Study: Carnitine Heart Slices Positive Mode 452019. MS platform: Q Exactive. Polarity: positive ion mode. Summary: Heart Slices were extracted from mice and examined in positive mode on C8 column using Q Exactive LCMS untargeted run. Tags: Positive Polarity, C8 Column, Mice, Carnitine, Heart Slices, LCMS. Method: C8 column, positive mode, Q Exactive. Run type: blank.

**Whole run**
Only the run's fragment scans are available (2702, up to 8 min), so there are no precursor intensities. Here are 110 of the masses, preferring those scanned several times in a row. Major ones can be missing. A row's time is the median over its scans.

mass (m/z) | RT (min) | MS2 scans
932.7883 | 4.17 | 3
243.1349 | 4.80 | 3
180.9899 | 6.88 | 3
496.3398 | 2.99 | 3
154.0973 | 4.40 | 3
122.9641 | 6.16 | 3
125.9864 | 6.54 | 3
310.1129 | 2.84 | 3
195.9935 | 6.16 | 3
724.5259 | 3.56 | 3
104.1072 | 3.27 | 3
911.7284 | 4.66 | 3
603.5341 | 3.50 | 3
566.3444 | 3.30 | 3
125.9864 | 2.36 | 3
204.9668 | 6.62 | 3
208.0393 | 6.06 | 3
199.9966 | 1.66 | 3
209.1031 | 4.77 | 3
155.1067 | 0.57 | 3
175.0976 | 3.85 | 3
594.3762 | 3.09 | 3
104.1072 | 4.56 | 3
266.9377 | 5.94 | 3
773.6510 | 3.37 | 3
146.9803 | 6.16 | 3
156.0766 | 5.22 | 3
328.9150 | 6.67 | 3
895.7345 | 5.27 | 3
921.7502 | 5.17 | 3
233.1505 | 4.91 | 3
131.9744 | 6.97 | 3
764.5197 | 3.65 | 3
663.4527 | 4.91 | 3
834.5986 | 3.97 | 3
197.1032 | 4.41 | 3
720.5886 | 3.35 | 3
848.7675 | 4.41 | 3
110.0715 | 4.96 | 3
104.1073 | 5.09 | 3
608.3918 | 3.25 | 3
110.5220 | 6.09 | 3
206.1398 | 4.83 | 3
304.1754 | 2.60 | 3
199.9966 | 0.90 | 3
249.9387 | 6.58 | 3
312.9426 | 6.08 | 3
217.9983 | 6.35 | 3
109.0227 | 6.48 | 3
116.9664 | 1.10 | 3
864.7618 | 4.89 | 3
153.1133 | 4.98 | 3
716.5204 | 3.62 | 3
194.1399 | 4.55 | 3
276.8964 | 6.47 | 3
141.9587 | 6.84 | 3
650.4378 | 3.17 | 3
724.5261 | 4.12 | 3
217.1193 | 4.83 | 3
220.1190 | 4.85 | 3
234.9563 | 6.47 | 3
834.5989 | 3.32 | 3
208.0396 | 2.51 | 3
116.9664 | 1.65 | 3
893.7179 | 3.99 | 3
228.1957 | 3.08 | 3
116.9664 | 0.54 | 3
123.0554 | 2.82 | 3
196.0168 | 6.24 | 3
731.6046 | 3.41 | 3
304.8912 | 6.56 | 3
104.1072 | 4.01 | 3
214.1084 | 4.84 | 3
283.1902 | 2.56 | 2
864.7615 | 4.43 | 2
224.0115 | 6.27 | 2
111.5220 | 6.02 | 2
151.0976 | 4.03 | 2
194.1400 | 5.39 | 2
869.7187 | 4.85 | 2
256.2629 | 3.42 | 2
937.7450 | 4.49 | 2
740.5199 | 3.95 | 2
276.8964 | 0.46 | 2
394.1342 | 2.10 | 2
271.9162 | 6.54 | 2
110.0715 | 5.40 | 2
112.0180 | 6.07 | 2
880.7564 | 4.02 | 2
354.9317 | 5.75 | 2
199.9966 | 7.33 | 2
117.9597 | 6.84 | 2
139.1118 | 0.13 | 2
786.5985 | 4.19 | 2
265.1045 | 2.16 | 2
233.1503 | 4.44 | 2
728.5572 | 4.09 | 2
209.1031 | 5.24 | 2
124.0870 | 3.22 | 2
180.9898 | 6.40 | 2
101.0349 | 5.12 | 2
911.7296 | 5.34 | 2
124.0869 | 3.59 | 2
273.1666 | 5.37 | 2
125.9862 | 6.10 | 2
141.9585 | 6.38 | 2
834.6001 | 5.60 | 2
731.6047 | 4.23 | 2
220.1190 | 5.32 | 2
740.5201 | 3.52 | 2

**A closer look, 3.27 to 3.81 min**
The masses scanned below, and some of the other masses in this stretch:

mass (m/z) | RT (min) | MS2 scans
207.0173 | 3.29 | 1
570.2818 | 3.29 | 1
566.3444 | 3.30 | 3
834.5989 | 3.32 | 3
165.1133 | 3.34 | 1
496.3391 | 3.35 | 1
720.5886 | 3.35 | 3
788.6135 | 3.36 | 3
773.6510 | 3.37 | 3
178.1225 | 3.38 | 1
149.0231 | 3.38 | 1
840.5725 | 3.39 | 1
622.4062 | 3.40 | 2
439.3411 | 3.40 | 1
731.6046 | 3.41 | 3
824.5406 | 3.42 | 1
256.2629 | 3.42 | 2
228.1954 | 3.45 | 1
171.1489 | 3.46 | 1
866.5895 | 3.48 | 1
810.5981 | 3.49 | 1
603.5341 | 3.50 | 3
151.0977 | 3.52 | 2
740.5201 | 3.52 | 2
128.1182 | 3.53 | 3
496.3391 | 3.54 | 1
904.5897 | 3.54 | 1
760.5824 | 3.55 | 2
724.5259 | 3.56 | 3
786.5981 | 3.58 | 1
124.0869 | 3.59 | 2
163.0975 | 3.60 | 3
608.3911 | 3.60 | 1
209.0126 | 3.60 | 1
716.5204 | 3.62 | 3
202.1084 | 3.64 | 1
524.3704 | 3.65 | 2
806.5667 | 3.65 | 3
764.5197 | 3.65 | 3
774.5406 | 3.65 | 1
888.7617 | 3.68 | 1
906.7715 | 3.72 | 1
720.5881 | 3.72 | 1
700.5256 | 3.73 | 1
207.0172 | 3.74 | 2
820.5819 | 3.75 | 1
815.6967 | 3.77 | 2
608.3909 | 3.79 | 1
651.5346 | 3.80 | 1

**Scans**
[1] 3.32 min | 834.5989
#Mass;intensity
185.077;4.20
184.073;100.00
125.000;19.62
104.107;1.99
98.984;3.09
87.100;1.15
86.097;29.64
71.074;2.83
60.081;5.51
phosphatidylcholine; PC 40:6; C48H84NO8P; [M+H]+.
Fragment ions: 60.081: C3H10N+; 86.097: C5H12N+; 125.000: C2H6O4P+; 184.073: C5H15NO4P+

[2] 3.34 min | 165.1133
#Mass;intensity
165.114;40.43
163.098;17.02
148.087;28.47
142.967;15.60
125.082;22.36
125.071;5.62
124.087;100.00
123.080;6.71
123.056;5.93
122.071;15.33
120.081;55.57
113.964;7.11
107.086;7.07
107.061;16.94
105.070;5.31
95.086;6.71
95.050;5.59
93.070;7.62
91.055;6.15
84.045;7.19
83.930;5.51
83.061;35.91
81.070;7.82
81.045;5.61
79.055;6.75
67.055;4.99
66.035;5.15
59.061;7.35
The ion is C8H13N4+. (p = 1.00).
Fragment ions: 59.061: C2H7N2+ loss of C6H6N2; 66.035: C4H4N+ loss of C4H9N3; 67.055: C5H7+ loss of C3H6N4; 79.055: C6H7+ loss of C2H6N4; 81.045: C4H5N2+ loss of C4H8N2; 81.070: C6H9+ loss of C2H4N4; 83.061: C4H7N2+ loss of C4H6N2; 107.061: C6H7N2+ loss of C2H6N2; 122.071: C6H8N3+ loss of C2H5N; 124.087: C6H10N3+ loss of C2H3N; 125.082: C5H9N4+ loss of C3H4; 148.087: C8H10N3+ loss of NH3; 165.114: precursor

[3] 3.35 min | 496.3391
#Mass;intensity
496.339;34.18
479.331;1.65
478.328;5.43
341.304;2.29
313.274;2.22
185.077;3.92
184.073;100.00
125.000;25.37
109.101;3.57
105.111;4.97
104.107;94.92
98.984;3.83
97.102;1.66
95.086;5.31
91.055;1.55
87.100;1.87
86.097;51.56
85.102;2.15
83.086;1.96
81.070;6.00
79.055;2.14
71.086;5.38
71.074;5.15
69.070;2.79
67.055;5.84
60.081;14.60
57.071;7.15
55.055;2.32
[M+H]+ of LPC 16:0, C24H50NO7P (rule-based lipid annotation). The spectrum gives chain length, not branching or attachment site.
Fragment ions: 57.071: C4H9+; 60.081: C3H10N+; 67.055: C5H7+; 71.086: C5H11+; 81.070: C6H9+; 86.097: C5H12N+; 95.086: C7H11+; 104.107: C5H14NO+; 125.000: C2H6O4P+; 184.073: C5H15NO4P+; 478.328: C24H49NO6P+ loss of H2O; 496.339: precursor

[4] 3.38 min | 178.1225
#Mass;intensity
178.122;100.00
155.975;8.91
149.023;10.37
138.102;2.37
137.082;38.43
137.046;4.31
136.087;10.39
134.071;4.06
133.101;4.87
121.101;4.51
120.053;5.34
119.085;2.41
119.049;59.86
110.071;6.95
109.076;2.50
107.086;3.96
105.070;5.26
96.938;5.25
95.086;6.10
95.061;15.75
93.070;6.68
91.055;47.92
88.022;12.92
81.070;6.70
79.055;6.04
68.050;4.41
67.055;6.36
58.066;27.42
The ion is C11H16NO+. (p = 0.96).
Possible structures for C11H16NO [M]+ (probability): (2-formylphenyl)methyl-trimethylazanium, C[N+](C)(C)Cc1ccccc1C=O (0.05); (4-formylphenyl)methyl-trimethylazanium, C[N+](C)(C)Cc1ccc(C=O)cc1 (0.05); not listed (0.90)
Fragment ions: 58.066: C3H8N+ loss of C8H8O; 67.055: C5H7+ loss of C6H9NO; 68.050: C4H6N+ loss of C7H10O; 79.055: C6H7+ loss of C5H9NO; 81.070: C6H9+ loss of C5H7NO; 91.055: C7H7+ loss of C4H9NO; 93.070: C7H9+ loss of C4H7NO; 95.086: C7H11+ loss of C4H5NO; 105.070: C8H9+ loss of C3H7NO; 107.086: C8H11+ loss of C3H5NO; 119.049: C8H7O+ loss of C3H9N; 119.085: C9H11+ loss of C2H5NO; 121.101: C9H13+ loss of C2H3NO; 133.101: C10H13+ loss of CH3NO; 178.122: precursor

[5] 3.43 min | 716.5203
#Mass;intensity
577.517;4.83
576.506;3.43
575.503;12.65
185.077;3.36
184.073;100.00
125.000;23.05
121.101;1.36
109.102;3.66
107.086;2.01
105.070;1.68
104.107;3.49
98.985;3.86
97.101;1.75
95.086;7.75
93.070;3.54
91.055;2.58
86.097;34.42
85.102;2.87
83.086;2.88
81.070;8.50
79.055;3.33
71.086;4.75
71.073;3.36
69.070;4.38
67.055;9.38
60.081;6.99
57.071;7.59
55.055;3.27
The ion is C39H75NO8P+. (p = 0.99).
Fragment ions: 57.071: C4H9+; 60.081: C3H10N+; 67.055: C5H7+; 69.070: C5H9+; 71.086: C5H11+; 81.070: C6H9+; 86.097: C5H12N+; 95.086: C7H11+; 125.000: C2H6O4P+; 184.073: C5H15NO4P+; 575.503: C37H67O4+ loss of C2H8NO4P

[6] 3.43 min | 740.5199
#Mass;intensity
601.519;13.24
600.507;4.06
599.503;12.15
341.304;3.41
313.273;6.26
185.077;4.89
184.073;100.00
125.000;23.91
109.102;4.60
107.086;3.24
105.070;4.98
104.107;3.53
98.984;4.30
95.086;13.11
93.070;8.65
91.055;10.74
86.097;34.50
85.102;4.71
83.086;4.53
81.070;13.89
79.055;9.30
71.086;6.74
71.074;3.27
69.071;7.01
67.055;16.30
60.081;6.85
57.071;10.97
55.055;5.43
The ion is C41H75NO8P+. (p = 1.00).
Fragment ions: 55.055: C4H7+; 57.071: C4H9+; 60.081: C3H10N+; 67.055: C5H7+; 69.071: C5H9+; 71.086: C5H11+; 79.055: C6H7+; 81.070: C6H9+; 83.086: C6H11+; 85.102: C6H13+; 86.097: C5H12N+; 91.055: C7H7+; 93.070: C7H9+; 95.086: C7H11+; 98.984: H4O4P+; 105.070: C8H9+; 109.102: C8H13+; 125.000: C2H6O4P+; 184.073: C5H15NO4P+; 599.503: C39H67O4+ loss of C2H8NO4P; 601.519: C39H69O4+ loss of C2H6NO4P

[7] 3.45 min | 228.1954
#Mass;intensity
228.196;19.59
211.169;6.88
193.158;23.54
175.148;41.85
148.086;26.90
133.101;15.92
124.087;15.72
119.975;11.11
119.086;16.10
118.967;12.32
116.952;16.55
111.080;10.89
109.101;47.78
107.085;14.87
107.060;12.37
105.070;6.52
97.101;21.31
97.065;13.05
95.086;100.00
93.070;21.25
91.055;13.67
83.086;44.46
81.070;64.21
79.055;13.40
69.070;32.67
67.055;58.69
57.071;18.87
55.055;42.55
The ion is C13H26NO2+. (p = 0.99).
Fragment ions: 55.055: C4H7+ loss of C9H19NO2; 57.071: C4H9+ loss of C9H17NO2; 67.055: C5H7+ loss of C8H19NO2; 69.070: C5H9+ loss of C8H17NO2; 79.055: C6H7+; 81.070: C6H9+ loss of C7H17NO2; 83.086: C6H11+ loss of C7H15NO2; 91.055: C7H7+; 93.070: C7H9+; 95.086: C7H11+ loss of C6H15NO2; 97.065: C6H9O+ loss of C7H17NO; 97.101: C7H13+ loss of C6H13NO2; 105.070: C8H9+; 107.085: C8H11+; 109.101: C8H13+ loss of C5H13NO2; 111.080: C7H11O+ loss of C6H15NO; 119.086: C9H11+; 133.101: C10H13+; 175.148: C13H19+ loss of 2 H2O + NH3; 211.169: C13H23O2+ loss of NH3; 228.196: precursor

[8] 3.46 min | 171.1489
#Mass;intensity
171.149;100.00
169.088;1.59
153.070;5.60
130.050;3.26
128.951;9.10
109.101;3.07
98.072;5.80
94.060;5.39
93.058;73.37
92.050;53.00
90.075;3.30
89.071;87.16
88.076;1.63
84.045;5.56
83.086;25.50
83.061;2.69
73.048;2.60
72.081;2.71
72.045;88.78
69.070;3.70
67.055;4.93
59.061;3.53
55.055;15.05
Likely formula C9H18N2O ([M+H]+, ion C9H19N2O+). (p = 0.90).
Possible structures for C9H18N2O [M+H]+ (probability): 3-Cyclohexyl-1,1-dimethylurea, CN(C)C(=O)NC1CCCCC1 (0.36); not listed (0.64)
Fragment ions: 55.055: C4H7+ loss of C5H12N2O; 67.055: C5H7+ loss of C4H12N2O; 69.070: C5H9+ loss of C4H10N2O; 72.045: C3H6NO+ loss of C6H13N; 83.086: C6H11+ loss of C3H8N2O; 84.045: C4H6NO+ loss of C5H13N; 89.071: C3H9N2O+ loss of C6H10; 92.050: C6H6N+; 93.058: C6H7N+•; 171.149: precursor

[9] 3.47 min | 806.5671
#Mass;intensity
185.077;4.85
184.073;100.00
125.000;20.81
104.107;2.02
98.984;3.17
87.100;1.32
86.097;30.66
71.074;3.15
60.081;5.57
PC 38:6, C46H80NO8P, [M+H]+; phosphatidylcholine by its class-specific fragments.
Fragment ions: 60.081: C3H10N+; 86.097: C5H12N+; 125.000: C2H6O4P+; 184.073: C5H15NO4P+

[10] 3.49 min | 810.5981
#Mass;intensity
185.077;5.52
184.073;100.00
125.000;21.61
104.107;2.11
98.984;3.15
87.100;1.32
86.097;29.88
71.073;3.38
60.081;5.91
phosphatidylcholine; PC 38:4; C46H84NO8P; [M+H]+.
Fragment ions: 60.081: C3H10N+; 86.097: C5H12N+; 125.000: C2H6O4P+; 184.073: C5H15NO4P+

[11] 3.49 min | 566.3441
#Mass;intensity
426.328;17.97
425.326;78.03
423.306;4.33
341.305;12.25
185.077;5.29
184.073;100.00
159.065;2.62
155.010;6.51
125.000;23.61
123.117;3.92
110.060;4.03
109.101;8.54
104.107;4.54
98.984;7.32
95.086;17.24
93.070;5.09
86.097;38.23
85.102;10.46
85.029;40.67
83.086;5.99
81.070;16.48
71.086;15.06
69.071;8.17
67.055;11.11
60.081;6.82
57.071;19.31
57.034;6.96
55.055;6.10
The ion is C27H53NO9P+. (p = 0.96). Class: Glycerophospholipids.
Fragment ions: 55.055: C4H7+; 57.034: C3H5O+; 57.071: C4H9+; 60.081: C3H10N+; 67.055: C5H7+; 69.071: C5H9+; 71.086: C5H11+; 81.070: C6H9+; 83.086: C6H11+; 85.029: C4H5O2+; 85.102: C6H13+; 86.097: C5H12N+; 93.070: C7H9+; 95.086: C7H11+; 98.984: H4O4P+; 104.107: C5H14NO+; 109.101: C8H13+; 110.060: C6H8NO+; 125.000: C2H6O4P+; 155.010: C3H8O5P+; 184.073: C5H15NO4P+; 341.305: C21H41O3+; 425.326: C25H45O5+ loss of C2H8NO4P

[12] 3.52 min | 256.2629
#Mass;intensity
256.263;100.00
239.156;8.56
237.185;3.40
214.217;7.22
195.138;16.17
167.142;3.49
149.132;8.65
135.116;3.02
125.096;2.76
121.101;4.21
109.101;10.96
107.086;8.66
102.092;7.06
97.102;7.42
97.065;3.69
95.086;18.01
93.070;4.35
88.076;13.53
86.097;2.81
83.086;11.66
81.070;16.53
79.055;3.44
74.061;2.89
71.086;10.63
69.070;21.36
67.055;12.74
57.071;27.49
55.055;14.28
The ion is C16H34NO+. (p = 1.00).
Fragment ions: 55.055: C4H7+; 57.071: C4H9+ loss of C12H25NO; 67.055: C5H7+; 69.070: C5H9+ loss of C11H25NO; 71.086: C5H11+ loss of C11H23NO; 74.061: C3H8NO+ loss of C13H26; 79.055: C6H7+; 81.070: C6H9+; 83.086: C6H11+ loss of C10H23NO; 86.097: C5H12N+ loss of C11H22O; 88.076: C4H10NO+ loss of C12H24; 93.070: C7H9+; 95.086: C7H11+; 97.065: C6H9O+; 97.102: C7H13+ loss of C9H21NO; 102.092: C5H12NO+ loss of C11H22; 107.086: C8H11+; 109.101: C8H13+; 121.101: C9H13+; 125.096: C8H13O+; 135.116: C10H15+; 214.217: C13H28NO+ loss of C3H6; 256.263: precursor

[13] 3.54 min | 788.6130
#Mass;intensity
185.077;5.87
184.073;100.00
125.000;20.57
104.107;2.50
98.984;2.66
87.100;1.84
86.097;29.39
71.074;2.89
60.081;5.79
phosphatidylcholine; PC 36:1; C44H86NO8P; [M+H]+.
Fragment ions: 60.081: C3H10N+; 86.097: C5H12N+; 125.000: C2H6O4P+; 184.073: C5H15NO4P+

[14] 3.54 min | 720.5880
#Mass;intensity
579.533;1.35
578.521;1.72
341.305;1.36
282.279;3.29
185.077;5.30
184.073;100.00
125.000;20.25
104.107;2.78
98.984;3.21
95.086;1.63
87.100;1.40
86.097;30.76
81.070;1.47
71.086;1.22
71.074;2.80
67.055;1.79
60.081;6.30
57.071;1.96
ether phosphatidylcholine; PC O-32:0; C40H82NO7P; [M+H]+.
Fragment ions: 60.081: C3H10N+; 86.097: C5H12N+; 125.000: C2H6O4P+; 184.073: C5H15NO4P+

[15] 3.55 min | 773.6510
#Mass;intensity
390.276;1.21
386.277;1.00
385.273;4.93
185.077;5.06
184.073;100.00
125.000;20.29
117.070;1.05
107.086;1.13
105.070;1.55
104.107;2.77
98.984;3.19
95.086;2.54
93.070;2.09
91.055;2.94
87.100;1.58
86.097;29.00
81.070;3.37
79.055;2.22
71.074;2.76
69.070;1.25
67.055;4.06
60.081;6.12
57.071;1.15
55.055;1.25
Fragments are those of a sphingomyelin. Mass fits SM 39:1;O2, C44H89N2O6P, as [M+H]+.
Fragment ions: 60.081: C3H10N+; 67.055: C5H7+; 86.097: C5H12N+; 125.000: C2H6O4P+; 184.073: C5H15NO4P+

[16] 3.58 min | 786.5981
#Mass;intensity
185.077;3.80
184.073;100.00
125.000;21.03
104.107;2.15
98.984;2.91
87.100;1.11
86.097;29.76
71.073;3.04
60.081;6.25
Fragments are those of a phosphatidylcholine. Mass fits PC 36:2, C44H84NO8P, as [M+H]+.
Fragment ions: 60.081: C3H10N+; 86.097: C5H12N+; 125.000: C2H6O4P+; 184.073: C5H15NO4P+

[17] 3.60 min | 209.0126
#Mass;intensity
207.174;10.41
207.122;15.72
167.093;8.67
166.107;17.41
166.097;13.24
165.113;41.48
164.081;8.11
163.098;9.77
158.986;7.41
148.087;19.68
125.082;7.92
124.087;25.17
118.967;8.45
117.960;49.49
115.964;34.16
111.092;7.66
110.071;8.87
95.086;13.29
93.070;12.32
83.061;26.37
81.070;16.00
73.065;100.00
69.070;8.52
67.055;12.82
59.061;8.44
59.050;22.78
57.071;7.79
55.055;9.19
By mass alone: 73.065 C4H9O+, 69.070 C5H9+, 67.055 C5H7+, 59.050 C3H7O+, 57.071 C4H9+, 55.055 C4H7+.

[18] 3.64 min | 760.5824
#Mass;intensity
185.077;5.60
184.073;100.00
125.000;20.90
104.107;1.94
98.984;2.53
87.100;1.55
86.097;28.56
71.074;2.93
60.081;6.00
Lipid: PC 34:1 (C42H82NO8P, [M+H]+).
Fragment ions: 60.081: C3H10N+; 86.097: C5H12N+; 125.000: C2H6O4P+; 184.073: C5H15NO4P+

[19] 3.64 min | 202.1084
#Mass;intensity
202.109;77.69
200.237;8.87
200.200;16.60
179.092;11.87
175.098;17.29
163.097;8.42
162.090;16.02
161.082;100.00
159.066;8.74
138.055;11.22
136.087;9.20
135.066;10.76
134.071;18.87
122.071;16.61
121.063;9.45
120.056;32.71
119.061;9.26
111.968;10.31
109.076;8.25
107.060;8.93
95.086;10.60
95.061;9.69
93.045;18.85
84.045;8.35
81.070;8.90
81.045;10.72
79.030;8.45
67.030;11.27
The ion is C10H12N5+. (p = 0.96).
Fragment ions: 67.030: C3H3N2+ loss of C7H9N3; 79.030: C4H3N2+ loss of C6H9N3; 81.045: C4H5N2+ loss of C6H7N3; 81.070: C6H9+ loss of C4H3N5; 93.045: C5H5N2+ loss of C5H7N3; 95.061: C5H7N2+ loss of C5H5N3; 107.060: C6H7N2+ loss of C4H5N3; 109.076: C6H9N2+ loss of C4H3N3; 119.061: C7H7N2+ loss of C3H5N3; 120.056: C6H6N3+ loss of C4H6N2; 122.071: C6H8N3+ loss of C4H4N2; 134.071: C7H8N3+ loss of C3H4N2; 135.066: C6H7N4+ loss of C4H5N; 136.087: C7H10N3+ loss of C3H2N2; 159.066: C8H7N4+ loss of C2H5N; 161.082: C8H9N4+ loss of C2H3N; 162.090: C8H10N4+•; 163.097: C8H11N4+ loss of C2HN; 175.098: C9H11N4+ loss of HCN; 202.109: precursor

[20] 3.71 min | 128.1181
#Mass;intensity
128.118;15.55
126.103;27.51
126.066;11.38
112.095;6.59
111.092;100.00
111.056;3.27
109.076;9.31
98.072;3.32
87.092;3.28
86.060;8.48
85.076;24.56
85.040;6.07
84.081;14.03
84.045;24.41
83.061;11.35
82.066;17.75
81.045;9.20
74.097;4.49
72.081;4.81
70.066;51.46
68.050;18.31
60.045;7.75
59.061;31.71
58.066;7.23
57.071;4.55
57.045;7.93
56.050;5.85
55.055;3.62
The ion is C6H14N3+. (p = 0.99).
Fragment ions: 56.050: C3H6N+ loss of C3H8N2; 57.045: C2H5N2+ loss of C4H9N; 57.071: C4H9+ loss of C2H5N3; 58.066: C3H8N+ loss of C3H6N2; 59.061: C2H7N2+ loss of C4H7N; 68.050: C4H6N+ loss of C2H8N2; 70.066: C4H8N+ loss of C2H6N2; 72.081: C4H10N+ loss of C2H4N2; 74.097: C4H12N+ loss of C2H2N2; 82.066: C5H8N+ loss of CH6N2; 83.061: C4H7N2+ loss of C2H7N; 84.081: C5H10N+ loss of CH4N2; 85.076: C4H9N2+ loss of C2H5N; 111.092: C6H11N2+ loss of NH3; 128.118: precursor

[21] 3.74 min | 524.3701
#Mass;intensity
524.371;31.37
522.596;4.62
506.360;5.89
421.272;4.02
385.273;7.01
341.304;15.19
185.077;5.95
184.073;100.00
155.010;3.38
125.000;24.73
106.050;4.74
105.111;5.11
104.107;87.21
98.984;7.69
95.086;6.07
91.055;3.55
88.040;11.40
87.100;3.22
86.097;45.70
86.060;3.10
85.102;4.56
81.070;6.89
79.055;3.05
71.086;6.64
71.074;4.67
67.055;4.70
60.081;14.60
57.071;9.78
LPC 18:0, C26H54NO7P, [M+H]+; lysophosphatidylcholine by its class-specific fragments. Branching and the place of the chain on the backbone are not determined.
Fragment ions: 57.071: C4H9+; 60.081: C3H10N+; 67.055: C5H7+; 71.086: C5H11+; 81.070: C6H9+; 85.102: C6H13+; 86.097: C5H12N+; 88.040: C3H6NO2+; 95.086: C7H11+; 98.984: H4O4P+; 104.107: C5H14NO+; 106.050: C3H8NO3+; 125.000: C2H6O4P+; 184.073: C5H15NO4P+; 385.273: C18H42O6P+ loss of C8H13NO; 421.272: C21H42O6P+ loss of C5H13NO; 506.360: C26H53NO6P+ loss of H2O; 524.371: precursor

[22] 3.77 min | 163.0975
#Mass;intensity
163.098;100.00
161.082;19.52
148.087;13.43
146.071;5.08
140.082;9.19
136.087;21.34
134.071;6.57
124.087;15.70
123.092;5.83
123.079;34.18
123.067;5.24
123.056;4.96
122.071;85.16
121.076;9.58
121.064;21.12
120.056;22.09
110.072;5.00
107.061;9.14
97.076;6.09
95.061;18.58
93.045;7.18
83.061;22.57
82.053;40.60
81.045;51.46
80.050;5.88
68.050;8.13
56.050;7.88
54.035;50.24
The ion is C8H11N4+. (p = 1.00).
Fragment ions: 54.035: C3H4N+ loss of C5H7N3; 56.050: C3H6N+ loss of C5H5N3; 68.050: C4H6N+ loss of C4H5N3; 80.050: C5H6N+ loss of C3H5N3; 81.045: C4H5N2+ loss of C4H6N2; 83.061: C4H7N2+ loss of C4H4N2; 93.045: C5H5N2+ loss of C3H6N2; 95.061: C5H7N2+ loss of C3H4N2; 97.076: C5H9N2+ loss of C3H2N2; 107.061: C6H7N2+ loss of C2H4N2; 110.072: C5H8N3+ loss of C3H3N; 120.056: C6H6N3+ loss of C2H5N; 121.064: C6H7N3+•; 121.076: C7H9N2+ loss of CH2N2; 122.071: C6H8N3+ loss of C2H3N; 123.067: C5H7N4+ loss of C3H4; 123.079: C6H9N3+•; 123.092: C7H11N2+ loss of CN2; 124.087: C6H10N3+ loss of C2HN; 134.071: C7H8N3+ loss of CH3N; 136.087: C7H10N3+ loss of HCN; 146.071: C8H8N3+ loss of NH3; 163.098: precursor

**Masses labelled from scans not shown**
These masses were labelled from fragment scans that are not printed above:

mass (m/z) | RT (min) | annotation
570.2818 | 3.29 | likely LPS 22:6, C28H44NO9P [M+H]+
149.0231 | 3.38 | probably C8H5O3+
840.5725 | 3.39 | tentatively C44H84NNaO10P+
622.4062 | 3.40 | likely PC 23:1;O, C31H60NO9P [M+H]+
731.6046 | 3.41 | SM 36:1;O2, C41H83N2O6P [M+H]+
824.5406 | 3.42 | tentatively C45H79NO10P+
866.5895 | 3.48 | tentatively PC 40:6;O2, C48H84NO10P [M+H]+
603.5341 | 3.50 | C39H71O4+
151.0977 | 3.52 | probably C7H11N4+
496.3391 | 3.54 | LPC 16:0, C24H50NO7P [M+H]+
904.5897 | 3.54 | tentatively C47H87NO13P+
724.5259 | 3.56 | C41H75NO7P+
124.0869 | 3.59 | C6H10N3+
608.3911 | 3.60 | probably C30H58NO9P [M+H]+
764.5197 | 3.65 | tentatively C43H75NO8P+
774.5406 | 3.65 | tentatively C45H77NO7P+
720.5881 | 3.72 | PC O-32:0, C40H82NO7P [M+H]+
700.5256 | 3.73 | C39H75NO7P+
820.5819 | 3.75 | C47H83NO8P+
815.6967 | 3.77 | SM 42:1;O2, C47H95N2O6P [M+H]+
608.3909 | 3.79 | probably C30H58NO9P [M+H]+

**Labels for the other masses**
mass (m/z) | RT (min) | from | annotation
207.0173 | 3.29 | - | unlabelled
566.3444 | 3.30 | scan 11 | C27H53NO9P+
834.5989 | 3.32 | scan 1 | PC 40:6, C48H84NO8P [M+H]+
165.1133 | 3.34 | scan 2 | C8H13N4+
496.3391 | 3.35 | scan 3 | LPC 16:0, C24H50NO7P [M+H]+
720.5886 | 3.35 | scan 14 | PC O-32:0, C40H82NO7P [M+H]+
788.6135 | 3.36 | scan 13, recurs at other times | PC 36:1, C44H86NO8P [M+H]+ (perhaps background, or a peak's tail)
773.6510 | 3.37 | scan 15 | SM 39:1;O2, C44H89N2O6P [M+H]+
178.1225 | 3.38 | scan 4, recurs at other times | C11H16NO+ (perhaps background, or a peak's tail)
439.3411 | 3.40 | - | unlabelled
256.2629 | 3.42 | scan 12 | C16H34NO+
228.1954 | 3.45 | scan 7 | C13H26NO2+
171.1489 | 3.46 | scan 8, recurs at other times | probably C9H18N2O [M+H]+ (perhaps background, or a peak's tail)
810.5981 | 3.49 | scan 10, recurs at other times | PC 38:4, C46H84NO8P [M+H]+ (perhaps background, or a peak's tail)
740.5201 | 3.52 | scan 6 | C41H75NO8P+
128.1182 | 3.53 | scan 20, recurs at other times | C6H14N3+ (perhaps background, or a peak's tail)
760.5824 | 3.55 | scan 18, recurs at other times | PC 34:1, C42H82NO8P [M+H]+ (perhaps background, or a peak's tail)
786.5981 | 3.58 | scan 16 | PC 36:2, C44H84NO8P [M+H]+
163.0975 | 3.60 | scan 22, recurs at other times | C8H11N4+ (perhaps background, or a peak's tail)
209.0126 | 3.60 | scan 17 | unlabelled
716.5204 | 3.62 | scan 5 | C39H75NO8P+
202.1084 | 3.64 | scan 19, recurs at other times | C10H12N5+ (perhaps background, or a peak's tail)
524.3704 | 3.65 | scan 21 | LPC 18:0, C26H54NO7P [M+H]+
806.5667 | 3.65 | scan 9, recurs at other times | PC 38:6, C46H80NO8P [M+H]+ (perhaps background, or a peak's tail)
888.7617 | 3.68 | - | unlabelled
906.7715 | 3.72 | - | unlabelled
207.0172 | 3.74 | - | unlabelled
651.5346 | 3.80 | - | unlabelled